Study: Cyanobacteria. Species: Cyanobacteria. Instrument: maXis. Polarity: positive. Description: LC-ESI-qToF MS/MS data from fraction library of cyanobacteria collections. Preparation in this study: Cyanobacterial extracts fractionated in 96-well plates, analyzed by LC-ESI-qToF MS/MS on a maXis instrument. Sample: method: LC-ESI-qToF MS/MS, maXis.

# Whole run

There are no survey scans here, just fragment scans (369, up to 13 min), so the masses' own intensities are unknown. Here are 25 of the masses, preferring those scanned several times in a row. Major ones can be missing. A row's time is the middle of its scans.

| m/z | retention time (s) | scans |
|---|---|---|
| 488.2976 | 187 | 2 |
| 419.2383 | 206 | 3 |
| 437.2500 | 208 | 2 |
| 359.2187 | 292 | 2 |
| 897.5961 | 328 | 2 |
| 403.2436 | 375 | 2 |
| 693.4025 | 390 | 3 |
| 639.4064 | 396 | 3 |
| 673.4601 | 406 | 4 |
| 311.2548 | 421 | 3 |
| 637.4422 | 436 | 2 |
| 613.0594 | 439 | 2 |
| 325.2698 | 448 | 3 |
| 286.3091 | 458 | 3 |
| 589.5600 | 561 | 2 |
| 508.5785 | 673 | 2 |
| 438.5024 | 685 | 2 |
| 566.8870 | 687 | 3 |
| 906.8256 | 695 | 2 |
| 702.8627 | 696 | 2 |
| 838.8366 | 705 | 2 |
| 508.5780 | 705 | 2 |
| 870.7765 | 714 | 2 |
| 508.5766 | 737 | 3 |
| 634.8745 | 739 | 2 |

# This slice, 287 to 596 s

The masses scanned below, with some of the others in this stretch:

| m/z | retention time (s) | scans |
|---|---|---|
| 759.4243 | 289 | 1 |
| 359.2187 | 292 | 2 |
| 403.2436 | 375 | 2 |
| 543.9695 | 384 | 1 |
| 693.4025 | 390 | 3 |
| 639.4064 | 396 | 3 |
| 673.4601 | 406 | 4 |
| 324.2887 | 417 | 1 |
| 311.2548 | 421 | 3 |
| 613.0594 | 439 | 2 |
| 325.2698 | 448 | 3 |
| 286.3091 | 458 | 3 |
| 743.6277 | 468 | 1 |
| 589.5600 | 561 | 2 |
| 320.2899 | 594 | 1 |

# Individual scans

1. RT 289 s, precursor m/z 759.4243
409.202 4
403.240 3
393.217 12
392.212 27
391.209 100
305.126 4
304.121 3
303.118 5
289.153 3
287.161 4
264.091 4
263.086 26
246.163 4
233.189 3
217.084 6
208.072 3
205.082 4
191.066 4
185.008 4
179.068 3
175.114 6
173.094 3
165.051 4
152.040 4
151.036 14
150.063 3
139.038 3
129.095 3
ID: Ion formula probably C40H64NaO12+. Confidence 0.89.
Peak formulas, by exact mass: 151.036 C6H8NaO3+; 165.051 C7H10NaO3+; 185.008 C7H5O6+; 205.082 C10H14NaO3+

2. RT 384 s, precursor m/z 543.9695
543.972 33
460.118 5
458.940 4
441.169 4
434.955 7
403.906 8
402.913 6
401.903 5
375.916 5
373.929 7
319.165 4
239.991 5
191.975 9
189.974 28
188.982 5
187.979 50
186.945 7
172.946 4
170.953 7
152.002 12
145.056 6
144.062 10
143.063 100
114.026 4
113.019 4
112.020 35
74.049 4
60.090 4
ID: Likely neodysidenin, CC(c1nccs1)N(C)C(=O)C(CC(C)C(Cl)(Cl)Cl)NC(=O)CC(C)C(Cl)(Cl)Cl (C17H23Cl6N3O2S, [M+H]+). Confidence 0.72.
Structure candidates for C17H23Cl6N3O2S [M+H]+, most likely first: neodysidenin, CC(c1nccs1)N(C)C(=O)C(CC(C)C(Cl)(Cl)Cl)NC(=O)CC(C)C(Cl)(Cl)Cl 0.72; not listed 0.28
Peak formulas, by exact mass: 112.020 C5H6NS+ from *C(C)c1nccs1; 189.974 C6H5ClNO2S+; 373.929 C9H14Cl6N3+ (loss of C8H10O2S); 458.940 C15H21Cl6OS+ (loss of C2H3N3O); 543.972 C17H24Cl6N3O2S+ precursor

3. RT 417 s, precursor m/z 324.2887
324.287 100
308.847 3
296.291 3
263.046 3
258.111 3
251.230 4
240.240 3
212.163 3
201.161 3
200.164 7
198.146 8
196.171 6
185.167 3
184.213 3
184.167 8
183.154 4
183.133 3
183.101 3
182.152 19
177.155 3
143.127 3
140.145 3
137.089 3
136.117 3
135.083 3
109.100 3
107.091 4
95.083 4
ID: Ion formula probably C20H38NO2+.

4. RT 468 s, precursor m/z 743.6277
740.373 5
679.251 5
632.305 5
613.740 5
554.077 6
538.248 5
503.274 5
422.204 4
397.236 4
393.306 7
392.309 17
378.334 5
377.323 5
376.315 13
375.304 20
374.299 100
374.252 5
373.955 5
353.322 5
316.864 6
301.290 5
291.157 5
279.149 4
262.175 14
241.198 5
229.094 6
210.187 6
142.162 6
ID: Ion formula probably C44H84N2NaO5+. This ion alone may not settle the call. Confidence 0.58.
Peak formulas, by exact mass: 210.187 C13H24NO+; 241.198 C18H25+; 262.175 C14H25NNaO2+; 301.290 C22H37+; 374.299 C22H41NNaO2+; 376.315 C22H43NNaO2+; 392.309 C22H43NNaO3+

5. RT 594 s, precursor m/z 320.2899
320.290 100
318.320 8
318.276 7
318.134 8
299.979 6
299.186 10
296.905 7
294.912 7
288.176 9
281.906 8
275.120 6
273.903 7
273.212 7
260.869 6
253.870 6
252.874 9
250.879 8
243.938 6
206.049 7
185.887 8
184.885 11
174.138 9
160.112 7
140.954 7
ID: Ion formula probably C19H39NNaO+. This ion alone may not settle the call.

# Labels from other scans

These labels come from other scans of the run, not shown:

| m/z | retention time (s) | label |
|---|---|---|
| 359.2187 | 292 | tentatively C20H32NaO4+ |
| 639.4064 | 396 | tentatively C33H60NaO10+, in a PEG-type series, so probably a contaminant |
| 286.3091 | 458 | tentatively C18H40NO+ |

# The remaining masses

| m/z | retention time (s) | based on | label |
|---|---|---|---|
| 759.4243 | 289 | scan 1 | tentatively C40H64NaO12+ |
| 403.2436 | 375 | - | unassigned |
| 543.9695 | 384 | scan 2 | likely neodysidenin, C17H23Cl6N3O2S [M+H]+ |
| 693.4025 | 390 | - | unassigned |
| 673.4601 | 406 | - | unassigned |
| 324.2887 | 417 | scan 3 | tentatively C20H38NO2+ |
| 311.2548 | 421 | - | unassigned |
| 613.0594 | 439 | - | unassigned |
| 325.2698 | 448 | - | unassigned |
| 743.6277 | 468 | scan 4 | tentatively C44H84N2NaO5+ |
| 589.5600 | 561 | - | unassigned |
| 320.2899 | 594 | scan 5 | tentatively C19H39NNaO+ |